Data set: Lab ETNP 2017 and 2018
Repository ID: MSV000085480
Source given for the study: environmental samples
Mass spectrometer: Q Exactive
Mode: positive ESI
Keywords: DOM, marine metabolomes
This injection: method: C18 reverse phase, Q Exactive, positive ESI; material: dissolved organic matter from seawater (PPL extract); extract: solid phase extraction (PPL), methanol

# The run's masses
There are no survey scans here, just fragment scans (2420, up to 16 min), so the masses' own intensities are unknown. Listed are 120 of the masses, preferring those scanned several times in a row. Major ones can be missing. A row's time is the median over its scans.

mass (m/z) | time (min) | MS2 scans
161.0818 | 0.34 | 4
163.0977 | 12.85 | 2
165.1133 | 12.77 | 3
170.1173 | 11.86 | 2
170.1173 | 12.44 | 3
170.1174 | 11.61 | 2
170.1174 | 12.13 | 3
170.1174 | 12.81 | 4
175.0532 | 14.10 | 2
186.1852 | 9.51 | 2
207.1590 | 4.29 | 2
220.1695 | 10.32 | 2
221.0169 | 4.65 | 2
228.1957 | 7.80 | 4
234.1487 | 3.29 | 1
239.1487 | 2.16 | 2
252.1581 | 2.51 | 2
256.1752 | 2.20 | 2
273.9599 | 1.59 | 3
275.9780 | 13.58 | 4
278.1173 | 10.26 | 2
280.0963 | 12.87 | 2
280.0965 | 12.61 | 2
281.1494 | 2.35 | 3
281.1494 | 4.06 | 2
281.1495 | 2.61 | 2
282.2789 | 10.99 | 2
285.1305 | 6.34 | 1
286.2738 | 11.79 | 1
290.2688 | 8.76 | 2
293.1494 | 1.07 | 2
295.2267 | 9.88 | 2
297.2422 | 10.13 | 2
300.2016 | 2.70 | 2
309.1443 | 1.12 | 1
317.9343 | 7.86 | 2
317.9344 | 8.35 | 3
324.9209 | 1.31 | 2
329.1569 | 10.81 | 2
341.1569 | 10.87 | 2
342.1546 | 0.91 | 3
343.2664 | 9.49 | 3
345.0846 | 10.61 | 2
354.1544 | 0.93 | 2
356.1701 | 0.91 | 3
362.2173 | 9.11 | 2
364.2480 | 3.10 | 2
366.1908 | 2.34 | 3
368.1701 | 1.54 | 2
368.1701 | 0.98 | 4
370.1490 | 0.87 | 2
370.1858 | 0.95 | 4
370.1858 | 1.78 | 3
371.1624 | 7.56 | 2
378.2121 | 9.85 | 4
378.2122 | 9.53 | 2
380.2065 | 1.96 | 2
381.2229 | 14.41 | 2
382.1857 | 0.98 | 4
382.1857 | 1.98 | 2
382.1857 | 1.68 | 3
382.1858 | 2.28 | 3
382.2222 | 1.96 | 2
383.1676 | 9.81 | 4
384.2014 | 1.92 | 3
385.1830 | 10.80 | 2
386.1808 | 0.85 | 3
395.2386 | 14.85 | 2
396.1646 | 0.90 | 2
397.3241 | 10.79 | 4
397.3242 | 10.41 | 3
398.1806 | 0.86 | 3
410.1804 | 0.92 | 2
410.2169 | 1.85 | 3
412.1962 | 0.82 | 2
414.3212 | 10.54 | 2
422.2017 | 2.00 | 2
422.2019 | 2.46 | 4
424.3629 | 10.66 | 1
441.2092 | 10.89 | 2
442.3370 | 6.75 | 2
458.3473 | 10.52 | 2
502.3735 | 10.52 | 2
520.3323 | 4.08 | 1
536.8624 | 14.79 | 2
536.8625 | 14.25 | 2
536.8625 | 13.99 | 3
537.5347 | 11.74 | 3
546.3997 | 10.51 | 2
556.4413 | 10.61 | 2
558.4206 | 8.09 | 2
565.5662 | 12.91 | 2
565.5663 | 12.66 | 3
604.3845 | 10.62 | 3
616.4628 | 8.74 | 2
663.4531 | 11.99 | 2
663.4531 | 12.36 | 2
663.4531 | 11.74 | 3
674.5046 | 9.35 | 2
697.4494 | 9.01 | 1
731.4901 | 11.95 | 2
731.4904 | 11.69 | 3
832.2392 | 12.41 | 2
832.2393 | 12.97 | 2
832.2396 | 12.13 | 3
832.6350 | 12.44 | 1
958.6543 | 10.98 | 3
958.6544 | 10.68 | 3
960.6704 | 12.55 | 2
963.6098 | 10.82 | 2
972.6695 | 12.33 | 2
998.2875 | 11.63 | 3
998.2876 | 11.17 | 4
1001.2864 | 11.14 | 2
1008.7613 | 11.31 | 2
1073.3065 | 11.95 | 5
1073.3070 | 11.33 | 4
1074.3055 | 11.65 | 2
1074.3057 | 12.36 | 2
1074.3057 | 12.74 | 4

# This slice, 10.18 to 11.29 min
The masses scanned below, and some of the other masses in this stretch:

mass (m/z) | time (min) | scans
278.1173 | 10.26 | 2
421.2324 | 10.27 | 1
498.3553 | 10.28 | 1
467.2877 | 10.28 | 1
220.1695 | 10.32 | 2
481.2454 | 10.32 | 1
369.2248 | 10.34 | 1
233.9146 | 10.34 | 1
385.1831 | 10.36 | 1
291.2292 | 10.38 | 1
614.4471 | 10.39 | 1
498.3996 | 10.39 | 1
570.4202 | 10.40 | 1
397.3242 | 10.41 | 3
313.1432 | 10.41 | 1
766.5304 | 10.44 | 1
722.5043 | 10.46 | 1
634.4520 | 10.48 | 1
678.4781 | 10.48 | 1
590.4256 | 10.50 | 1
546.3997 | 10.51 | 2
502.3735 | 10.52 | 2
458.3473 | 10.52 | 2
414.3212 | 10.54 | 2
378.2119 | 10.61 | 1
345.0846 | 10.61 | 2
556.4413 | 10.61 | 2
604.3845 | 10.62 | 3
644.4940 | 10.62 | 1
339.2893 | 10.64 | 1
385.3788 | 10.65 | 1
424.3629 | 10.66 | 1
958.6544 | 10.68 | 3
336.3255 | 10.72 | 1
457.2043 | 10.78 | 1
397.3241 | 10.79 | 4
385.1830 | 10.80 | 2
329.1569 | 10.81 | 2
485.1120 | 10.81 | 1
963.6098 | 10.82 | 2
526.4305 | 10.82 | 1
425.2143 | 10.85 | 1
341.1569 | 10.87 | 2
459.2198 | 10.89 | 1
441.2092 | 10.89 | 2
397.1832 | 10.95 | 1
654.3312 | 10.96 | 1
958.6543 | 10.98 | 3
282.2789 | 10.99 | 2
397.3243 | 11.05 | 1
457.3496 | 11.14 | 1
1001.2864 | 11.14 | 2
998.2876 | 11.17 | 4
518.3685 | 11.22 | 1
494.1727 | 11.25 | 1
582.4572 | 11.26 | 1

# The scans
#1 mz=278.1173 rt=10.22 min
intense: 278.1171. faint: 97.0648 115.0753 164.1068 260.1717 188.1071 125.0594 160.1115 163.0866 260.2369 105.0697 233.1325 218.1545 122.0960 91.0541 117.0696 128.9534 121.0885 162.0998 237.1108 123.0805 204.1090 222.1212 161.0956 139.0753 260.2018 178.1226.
Best ion formula, uncertain: C18H16NO2+. This ion alone may not settle the call.

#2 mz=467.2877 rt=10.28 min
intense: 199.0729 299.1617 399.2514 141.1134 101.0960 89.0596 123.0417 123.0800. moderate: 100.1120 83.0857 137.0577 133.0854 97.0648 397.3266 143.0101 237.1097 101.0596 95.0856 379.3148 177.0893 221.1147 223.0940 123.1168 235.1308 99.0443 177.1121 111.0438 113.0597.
Small ions: 141.1134 C6H13N4+, 133.0854 C6H13O3+, 123.1168 C9H15+, 123.0800 C8H11O+, 113.0597 C6H9O2+, 111.0438 C6H7O2+, 101.0960 C6H13O+, 101.0596 C5H9O2+, 100.1120 C6H14N+, 99.0443 C5H7O2+, 97.0648 C6H9O+, 95.0856 C7H11+, 89.0596 C4H9O2+, 83.0857 C6H11+. Commonly read as 89.0596 (polyethylene glycol unit), though other structures fit. No confident formula. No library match.

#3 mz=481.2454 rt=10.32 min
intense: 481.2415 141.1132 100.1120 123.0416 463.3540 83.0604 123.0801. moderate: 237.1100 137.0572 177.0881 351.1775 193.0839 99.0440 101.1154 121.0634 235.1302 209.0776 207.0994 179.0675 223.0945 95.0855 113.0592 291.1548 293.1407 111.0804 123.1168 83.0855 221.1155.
Small ions: 141.1132 C6H13N4+, 123.1168 C9H15+, 123.0801 C8H11O+, 113.0592 C6H9O2+, 111.0804 C7H11O+, 100.1120 C6H14N+, 99.0440 C5H7O2+, 95.0855 C7H11+, 83.0855 C6H11+, 83.0604 C4H7N2+. No confident formula. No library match.

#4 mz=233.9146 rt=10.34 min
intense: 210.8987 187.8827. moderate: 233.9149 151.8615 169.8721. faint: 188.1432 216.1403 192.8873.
Reads as inorganic or metal-containing ion. (p = 0.80)

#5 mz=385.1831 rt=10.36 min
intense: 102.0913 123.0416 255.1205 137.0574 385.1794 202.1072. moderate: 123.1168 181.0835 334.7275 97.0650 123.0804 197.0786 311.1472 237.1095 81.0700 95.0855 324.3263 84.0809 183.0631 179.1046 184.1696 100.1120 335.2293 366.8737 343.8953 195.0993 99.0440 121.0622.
Small ions: 123.1168 C9H15+, 123.0804 C8H11O+, 102.0913 C5H12NO+, 100.1120 C6H14N+, 99.0440 C5H7O2+, 97.0650 C6H9O+, 95.0855 C7H11+, 84.0809 C5H10N+, 81.0700 C6H9+. No confident formula. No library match.

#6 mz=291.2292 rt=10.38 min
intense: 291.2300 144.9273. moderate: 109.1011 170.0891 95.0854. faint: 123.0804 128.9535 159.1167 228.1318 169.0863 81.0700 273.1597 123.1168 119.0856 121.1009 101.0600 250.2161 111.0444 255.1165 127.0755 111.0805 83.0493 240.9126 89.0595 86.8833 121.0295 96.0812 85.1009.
Small ions: 127.0755 C7H11O2+, 123.1168 C9H15+, 111.0805 C7H11O+, 109.1011 C8H13+, 101.0600 C5H9O2+, 95.0854 C7H11+, 89.0595 C4H9O2+, 85.1009 C6H13+, 83.0493 C5H7O+, 81.0700 C6H9+. No confident formula. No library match.

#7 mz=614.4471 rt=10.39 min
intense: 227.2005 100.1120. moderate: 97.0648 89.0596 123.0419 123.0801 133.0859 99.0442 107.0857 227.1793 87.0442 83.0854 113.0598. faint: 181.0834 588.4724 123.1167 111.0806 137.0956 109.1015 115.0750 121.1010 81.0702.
Best ion formula, uncertain: C30H64NO11+. This spectrum alone may not be enough to confirm it. (p = 0.65).
Peaks: 227.2005 C14H27O2+; 227.1793 C17H23+; 137.0956 C9H13O+; 133.0859 C6H13O3+; 123.1167 C9H15+; 123.0801 C8H11O+; 113.0598 C6H9O2+; 111.0806 C7H11O+; 107.0857 C8H11+; 99.0442 C5H7O2+; 97.0648 C6H9O+; 89.0596 C4H9O2+; 87.0442 C4H7O2+; 83.0854 C6H11+

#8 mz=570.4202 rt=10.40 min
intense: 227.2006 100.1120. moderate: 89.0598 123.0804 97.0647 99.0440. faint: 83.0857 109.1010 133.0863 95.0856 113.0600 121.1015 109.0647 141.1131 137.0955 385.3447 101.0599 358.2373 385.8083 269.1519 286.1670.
Best ion formula, uncertain: C28H60NO10+. (p = 0.79).
Peaks: 227.2006 C14H27O2+; 133.0863 C6H13O3+; 123.0804 C8H11O+; 109.1010 C8H13+; 99.0440 C5H7O2+; 97.0647 C6H9O+; 89.0598 C4H9O2+; 83.0857 C6H11+

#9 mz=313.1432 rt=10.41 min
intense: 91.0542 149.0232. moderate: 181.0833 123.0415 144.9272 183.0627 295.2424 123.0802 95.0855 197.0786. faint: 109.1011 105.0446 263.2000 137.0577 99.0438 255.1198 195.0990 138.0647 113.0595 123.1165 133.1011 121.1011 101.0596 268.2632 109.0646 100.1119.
[M+H]+ of C19H20O4; a weak lead is Benzyl butyl phthalate, CCCCOC(=O)c1ccccc1C(=O)OCc1ccccc1 or something close to it. (p = 0.57). Class: Benzene and substituted derivatives.
Peaks: 149.0232 C8H5O3+ loss of C11H16O; 123.0802 C8H11O+ loss of C11H10O3; 109.1011 C8H13+; 95.0855 C7H11+; 91.0542 C7H7+

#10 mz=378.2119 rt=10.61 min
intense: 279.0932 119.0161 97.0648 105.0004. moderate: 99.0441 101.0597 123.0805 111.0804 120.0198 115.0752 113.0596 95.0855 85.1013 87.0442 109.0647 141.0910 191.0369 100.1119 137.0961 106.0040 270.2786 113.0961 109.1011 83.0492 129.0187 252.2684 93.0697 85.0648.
Ion C17H32NO8+, likely [M+NH4]+ of C17H28O8; structure open.

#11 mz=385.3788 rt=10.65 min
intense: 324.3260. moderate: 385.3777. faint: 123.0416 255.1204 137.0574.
Best ion formula, uncertain: C23H49N2O2+. (p = 0.73).
Peaks: 385.3777 precursor; 324.3260 C21H42NO+ loss of C2H7NO
Chance of each structure for C23H48N2O2 [M+H]+: 26% N,N-dimethyl-3-(octadecanoylamino)propan-1-amine oxide, CCCCCCCCCCCCCCCCCC(=O)NCCC[N+](C)(C)[O-]; 74% other

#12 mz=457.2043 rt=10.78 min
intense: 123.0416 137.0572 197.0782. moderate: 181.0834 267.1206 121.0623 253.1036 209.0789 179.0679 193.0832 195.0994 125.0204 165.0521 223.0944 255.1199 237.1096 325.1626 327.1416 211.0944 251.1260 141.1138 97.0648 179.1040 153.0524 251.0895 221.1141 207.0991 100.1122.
Ion C20H34NaO10+, likely [M+Na]+ of C20H34O10; structure open. (p = 0.85).
Peaks: 327.1416 C14H24NaO7+ loss of C6H10O3; 325.1626 C15H26NaO6+ loss of C5H8O4; 267.1206 C12H20NaO5+ loss of C8H14O5; 255.1199 C11H20NaO5+; 253.1036 C11H18NaO5+; 251.1260 C12H20NaO4+; 251.0895 C11H16NaO5+; 237.1096 C11H18NaO4+; 223.0944 C10H16NaO4+; 221.1141 C11H18NaO3+; 211.0944 C9H16NaO4+; 209.0789 C9H14NaO4+; 207.0991 C10H16NaO3+; 197.0782 C8H14NaO4+; 195.0994 C9H16NaO3+; 193.0832 C9H14NaO3+; 181.0834 C8H14NaO3+; 179.1040 C9H16NaO2+; 179.0679 C8H12NaO3+; 165.0521 C7H10NaO3+; 153.0524 C6H10NaO3+; 137.0572 C6H10NaO2+; 125.0204 C4H6NaO3+; 123.0416 C5H8NaO2+; 121.0623 C6H10NaO+; 97.0648 C6H9O+

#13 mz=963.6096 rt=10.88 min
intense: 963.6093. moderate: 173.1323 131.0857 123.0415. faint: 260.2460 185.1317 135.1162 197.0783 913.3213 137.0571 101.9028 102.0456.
Small ions: 173.1323 C13H17+, 131.0857 C10H11+. No confident formula. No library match.

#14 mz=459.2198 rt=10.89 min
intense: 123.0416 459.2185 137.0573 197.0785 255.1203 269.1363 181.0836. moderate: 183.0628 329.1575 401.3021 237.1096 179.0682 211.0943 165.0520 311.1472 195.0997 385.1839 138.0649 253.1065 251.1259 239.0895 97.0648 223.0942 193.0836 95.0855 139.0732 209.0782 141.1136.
Probably not a sample metabolite as such: magnesium adduct ion, MgC16H38N3O8Cl+. (p = 0.57)

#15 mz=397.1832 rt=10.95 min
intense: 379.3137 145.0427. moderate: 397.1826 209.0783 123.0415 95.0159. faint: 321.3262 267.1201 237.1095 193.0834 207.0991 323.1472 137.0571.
Best ion formula, uncertain: C18H30NaO8+. This spectrum alone may not be enough to confirm it. Some main peaks are unassigned, so the spectrum may be mixed.

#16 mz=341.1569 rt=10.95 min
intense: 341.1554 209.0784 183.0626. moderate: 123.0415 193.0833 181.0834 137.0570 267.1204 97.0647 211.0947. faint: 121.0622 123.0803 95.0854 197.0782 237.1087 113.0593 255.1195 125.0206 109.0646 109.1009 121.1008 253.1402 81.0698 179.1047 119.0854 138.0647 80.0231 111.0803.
Ion C15H26NaO7+, likely [M+Na]+ of C15H26O7; structure open. This scan alone may not settle the call. (p = 0.71).
Peaks: 341.1554 precursor; 267.1204 C12H20NaO5+ loss of C3H6O2; 255.1195 C11H20NaO5+ loss of C4H6O2; 253.1402 C12H22NaO4+ loss of C3H4O3; 237.1087 C11H18NaO4+ loss of C4H8O3; 211.0947 C9H16NaO4+ loss of C6H10O3; 209.0784 C9H14NaO4+ loss of C6H12O3; 197.0782 C8H14NaO4+ loss of C7H12O3; 193.0833 C9H14NaO3+ loss of C6H12O4; 183.0626 C7H12NaO4+ loss of C8H14O3; 181.0834 C8H14NaO3+ loss of C7H12O4; 179.1047 C9H16NaO2+ loss of C6H10O5; 137.0570 C6H10NaO2+; 125.0206 C4H6NaO3+; 123.0803 C8H11O+; 123.0415 C5H8NaO2+; 121.1008 C9H13+; 121.0622 C6H10NaO+; 119.0854 C9H11+; 113.0593 C6H9O2+; 111.0803 C7H11O+; 109.1009 C8H13+; 109.0646 C7H9O+; 97.0647 C6H9O+; 95.0854 C7H11+; 81.0698 C6H9+

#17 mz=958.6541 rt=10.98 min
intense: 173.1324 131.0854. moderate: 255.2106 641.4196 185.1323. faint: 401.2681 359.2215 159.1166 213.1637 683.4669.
Best ion formula, uncertain: C62H88NO7+. (p = 0.66).
Peaks: 641.4196 C42H57O5+; 401.2681 C25H37O4+; 255.2106 C19H27+; 185.1323 C14H17+; 173.1324 C13H17+; 131.0854 C10H11+
Chance of each structure for C62H84O7 [M+NH4]+: 13% CC(C)c1ccc2c(c1)CCC1C(C)(C(=O)OCC(CO)(COC(=O)C3(C)CCCC4(C)c5ccccc5CCC34)COC(=O)C3(C)CCCC4(C)c5ccc(C(C)C)cc5CCC34)CCCC21C (in silico); 87% other

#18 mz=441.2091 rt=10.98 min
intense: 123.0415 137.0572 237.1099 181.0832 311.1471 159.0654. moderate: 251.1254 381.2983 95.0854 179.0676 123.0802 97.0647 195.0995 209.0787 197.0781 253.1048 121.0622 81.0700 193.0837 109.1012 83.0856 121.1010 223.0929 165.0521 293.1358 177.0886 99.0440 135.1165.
Ion C20H34NaO9+, likely [M+Na]+ of C20H34O9; structure open. (p = 0.83).
Peaks: 311.1471 C14H24NaO6+ loss of C6H10O3; 293.1358 C14H22NaO5+ loss of C6H12O4; 253.1048 C11H18NaO5+ loss of C9H16O4; 251.1254 C12H20NaO4+ loss of C8H14O5; 237.1099 C11H18NaO4+; 209.0787 C9H14NaO4+; 197.0781 C8H14NaO4+; 195.0995 C9H16NaO3+; 193.0837 C9H14NaO3+; 181.0832 C8H14NaO3+; 179.0676 C8H12NaO3+; 177.0886 C9H14NaO2+; 165.0521 C7H10NaO3+; 159.0654 C7H11O4+; 137.0572 C6H10NaO2+; 135.1165 C10H15+; 123.0802 C8H11O+; 123.0415 C5H8NaO2+; 121.1010 C9H13+; 121.0622 C6H10NaO+; 109.1012 C8H13+; 99.0440 C5H7O2+; 97.0647 C6H9O+; 95.0854 C7H11+; 83.0856 C6H11+; 81.0700 C6H9+

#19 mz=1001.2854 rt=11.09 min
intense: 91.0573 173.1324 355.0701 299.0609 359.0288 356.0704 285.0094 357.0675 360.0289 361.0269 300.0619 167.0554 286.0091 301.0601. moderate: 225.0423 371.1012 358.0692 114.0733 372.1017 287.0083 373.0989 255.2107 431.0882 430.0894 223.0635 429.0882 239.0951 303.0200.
Small ions: 173.1324 C13H17+. No confident formula. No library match.

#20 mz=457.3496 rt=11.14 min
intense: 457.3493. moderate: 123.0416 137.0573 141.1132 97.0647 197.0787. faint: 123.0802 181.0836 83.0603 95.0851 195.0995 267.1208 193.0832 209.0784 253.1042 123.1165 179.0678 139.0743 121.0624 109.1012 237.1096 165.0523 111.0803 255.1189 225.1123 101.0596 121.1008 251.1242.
Small ions: 141.1132 C6H13N4+, 123.1165 C9H15+, 123.0802 C8H11O+, 121.1008 C9H13+, 111.0803 C7H11O+, 109.1012 C8H13+, 101.0596 C5H9O2+, 97.0647 C6H9O+, 95.0851 C7H11+, 83.0603 C4H7N2+. No confident formula. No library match.

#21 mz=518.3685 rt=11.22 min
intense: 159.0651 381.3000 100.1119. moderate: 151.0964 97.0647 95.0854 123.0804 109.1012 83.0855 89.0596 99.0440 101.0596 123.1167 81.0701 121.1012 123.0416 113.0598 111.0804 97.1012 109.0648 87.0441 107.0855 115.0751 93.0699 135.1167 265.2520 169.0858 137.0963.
Best ion formula, uncertain: C27H52NO8+. (p = 0.59).
Peaks: 381.3000 C23H41O4+ loss of C4H11NO4; 265.2520 C18H33O+; 169.0858 C9H13O3+; 159.0651 C7H11O4+; 151.0964 C6H15O4+; 137.0963 C9H13O+; 135.1167 C10H15+; 123.1167 C9H15+; 123.0804 C8H11O+; 121.1012 C9H13+; 115.0751 C6H11O2+; 113.0598 C6H9O2+; 111.0804 C7H11O+; 109.1012 C8H13+; 109.0648 C7H9O+; 107.0855 C8H11+; 101.0596 C5H9O2+; 99.0440 C5H7O2+; 97.1012 C7H13+; 97.0647 C6H9O+; 95.0854 C7H11+; 93.0699 C7H9+; 87.0441 C4H7O2+; 83.0855 C6H11+; 81.0701 C6H9+

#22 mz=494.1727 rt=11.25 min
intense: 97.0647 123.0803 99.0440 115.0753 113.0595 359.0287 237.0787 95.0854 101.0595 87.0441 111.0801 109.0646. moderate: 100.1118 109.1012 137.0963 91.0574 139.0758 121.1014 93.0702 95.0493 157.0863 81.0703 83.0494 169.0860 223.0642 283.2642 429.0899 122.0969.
Reads as siloxane background ion. This scan alone may not settle the call. (p = 0.93)

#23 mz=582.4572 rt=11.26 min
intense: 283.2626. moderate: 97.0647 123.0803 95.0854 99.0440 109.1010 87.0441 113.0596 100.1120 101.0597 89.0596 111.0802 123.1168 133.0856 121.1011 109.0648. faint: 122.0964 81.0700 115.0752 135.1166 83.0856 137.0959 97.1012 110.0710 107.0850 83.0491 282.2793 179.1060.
Best ion formula, uncertain: C30H64NO9+. This ion alone may not settle the call. (p = 0.58).
Peaks: 283.2626 C18H35O2+; 135.1166 C10H15+; 133.0856 C6H13O3+; 123.1168 C9H15+; 123.0803 C8H11O+; 122.0964 C8H12N+; 121.1011 C9H13+; 115.0752 C6H11O2+; 113.0596 C6H9O2+; 111.0802 C7H11O+; 109.1010 C8H13+; 109.0648 C7H9O+; 101.0597 C5H9O2+; 100.1120 C6H14N+; 99.0440 C5H7O2+; 97.0647 C6H9O+; 95.0854 C7H11+; 89.0596 C4H9O2+; 87.0441 C4H7O2+; 83.0856 C6H11+; 81.0700 C6H9+

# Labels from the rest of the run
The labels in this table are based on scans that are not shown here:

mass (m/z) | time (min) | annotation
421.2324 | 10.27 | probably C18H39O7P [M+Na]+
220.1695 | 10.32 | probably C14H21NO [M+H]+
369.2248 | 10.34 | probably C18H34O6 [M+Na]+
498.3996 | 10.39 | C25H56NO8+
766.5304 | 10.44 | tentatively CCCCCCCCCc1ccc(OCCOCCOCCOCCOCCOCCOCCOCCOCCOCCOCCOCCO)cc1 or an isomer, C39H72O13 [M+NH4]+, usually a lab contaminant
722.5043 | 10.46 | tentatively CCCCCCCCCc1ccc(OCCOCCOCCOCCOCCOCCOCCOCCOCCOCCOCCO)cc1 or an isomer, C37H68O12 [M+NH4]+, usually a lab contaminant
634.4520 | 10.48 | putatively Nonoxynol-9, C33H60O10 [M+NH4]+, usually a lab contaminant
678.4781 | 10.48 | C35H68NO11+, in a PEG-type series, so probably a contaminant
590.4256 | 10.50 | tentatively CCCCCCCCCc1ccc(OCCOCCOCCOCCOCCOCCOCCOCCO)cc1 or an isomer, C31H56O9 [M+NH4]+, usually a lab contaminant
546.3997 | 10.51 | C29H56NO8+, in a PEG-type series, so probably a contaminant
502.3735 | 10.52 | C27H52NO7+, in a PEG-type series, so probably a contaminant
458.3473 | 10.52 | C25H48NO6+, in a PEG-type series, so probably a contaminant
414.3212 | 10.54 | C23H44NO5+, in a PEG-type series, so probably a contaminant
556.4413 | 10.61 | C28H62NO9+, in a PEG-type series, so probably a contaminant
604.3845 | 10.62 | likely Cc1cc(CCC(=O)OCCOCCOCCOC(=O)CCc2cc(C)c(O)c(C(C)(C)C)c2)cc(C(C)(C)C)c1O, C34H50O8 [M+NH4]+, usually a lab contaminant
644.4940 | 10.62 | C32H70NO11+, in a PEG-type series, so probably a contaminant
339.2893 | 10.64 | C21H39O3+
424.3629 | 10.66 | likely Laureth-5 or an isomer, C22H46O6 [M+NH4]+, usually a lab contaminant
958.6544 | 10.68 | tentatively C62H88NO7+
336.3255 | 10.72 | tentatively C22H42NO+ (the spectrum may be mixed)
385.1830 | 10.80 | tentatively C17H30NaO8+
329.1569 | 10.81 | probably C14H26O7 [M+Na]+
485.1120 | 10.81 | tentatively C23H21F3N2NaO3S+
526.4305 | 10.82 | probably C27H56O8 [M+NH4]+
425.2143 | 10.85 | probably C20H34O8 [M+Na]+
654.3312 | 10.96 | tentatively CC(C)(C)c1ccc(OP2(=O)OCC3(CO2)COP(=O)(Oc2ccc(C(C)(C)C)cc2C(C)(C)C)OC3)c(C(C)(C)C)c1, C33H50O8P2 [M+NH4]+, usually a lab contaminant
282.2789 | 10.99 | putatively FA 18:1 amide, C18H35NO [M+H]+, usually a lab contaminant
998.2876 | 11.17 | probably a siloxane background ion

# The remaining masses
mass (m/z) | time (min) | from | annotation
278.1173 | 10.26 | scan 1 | tentatively C18H16NO2+
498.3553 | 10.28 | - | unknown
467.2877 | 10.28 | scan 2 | unknown
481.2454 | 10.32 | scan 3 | unknown
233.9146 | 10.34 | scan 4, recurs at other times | probably an inorganic or metal-containing ion (perhaps background, or a peak's tail)
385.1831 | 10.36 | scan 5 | unknown
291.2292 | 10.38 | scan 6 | unknown
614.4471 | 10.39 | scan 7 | tentatively C30H64NO11+
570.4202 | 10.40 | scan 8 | tentatively C28H60NO10+
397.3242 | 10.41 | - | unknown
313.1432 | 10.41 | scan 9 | tentatively Benzyl butyl phthalate or an isomer, C19H20O4 [M+H]+, usually a lab contaminant
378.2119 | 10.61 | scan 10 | probably C17H28O8 [M+NH4]+
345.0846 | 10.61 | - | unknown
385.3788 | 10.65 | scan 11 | tentatively C23H49N2O2+
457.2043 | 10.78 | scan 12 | probably C20H34O10 [M+Na]+
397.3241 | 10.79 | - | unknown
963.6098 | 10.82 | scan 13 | unknown
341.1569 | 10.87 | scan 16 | probably C15H26O7 [M+Na]+
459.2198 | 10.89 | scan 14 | probably a magnesium adduct ion
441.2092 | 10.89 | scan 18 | probably C20H34O9 [M+Na]+
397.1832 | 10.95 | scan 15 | tentatively C18H30NaO8+ (the spectrum may be mixed)
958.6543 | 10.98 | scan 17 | tentatively C62H88NO7+
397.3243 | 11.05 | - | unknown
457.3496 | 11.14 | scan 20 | unknown
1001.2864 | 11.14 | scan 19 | unknown
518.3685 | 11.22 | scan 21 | tentatively C27H52NO8+
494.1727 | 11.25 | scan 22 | probably a siloxane background ion
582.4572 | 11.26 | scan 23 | tentatively C30H64NO9+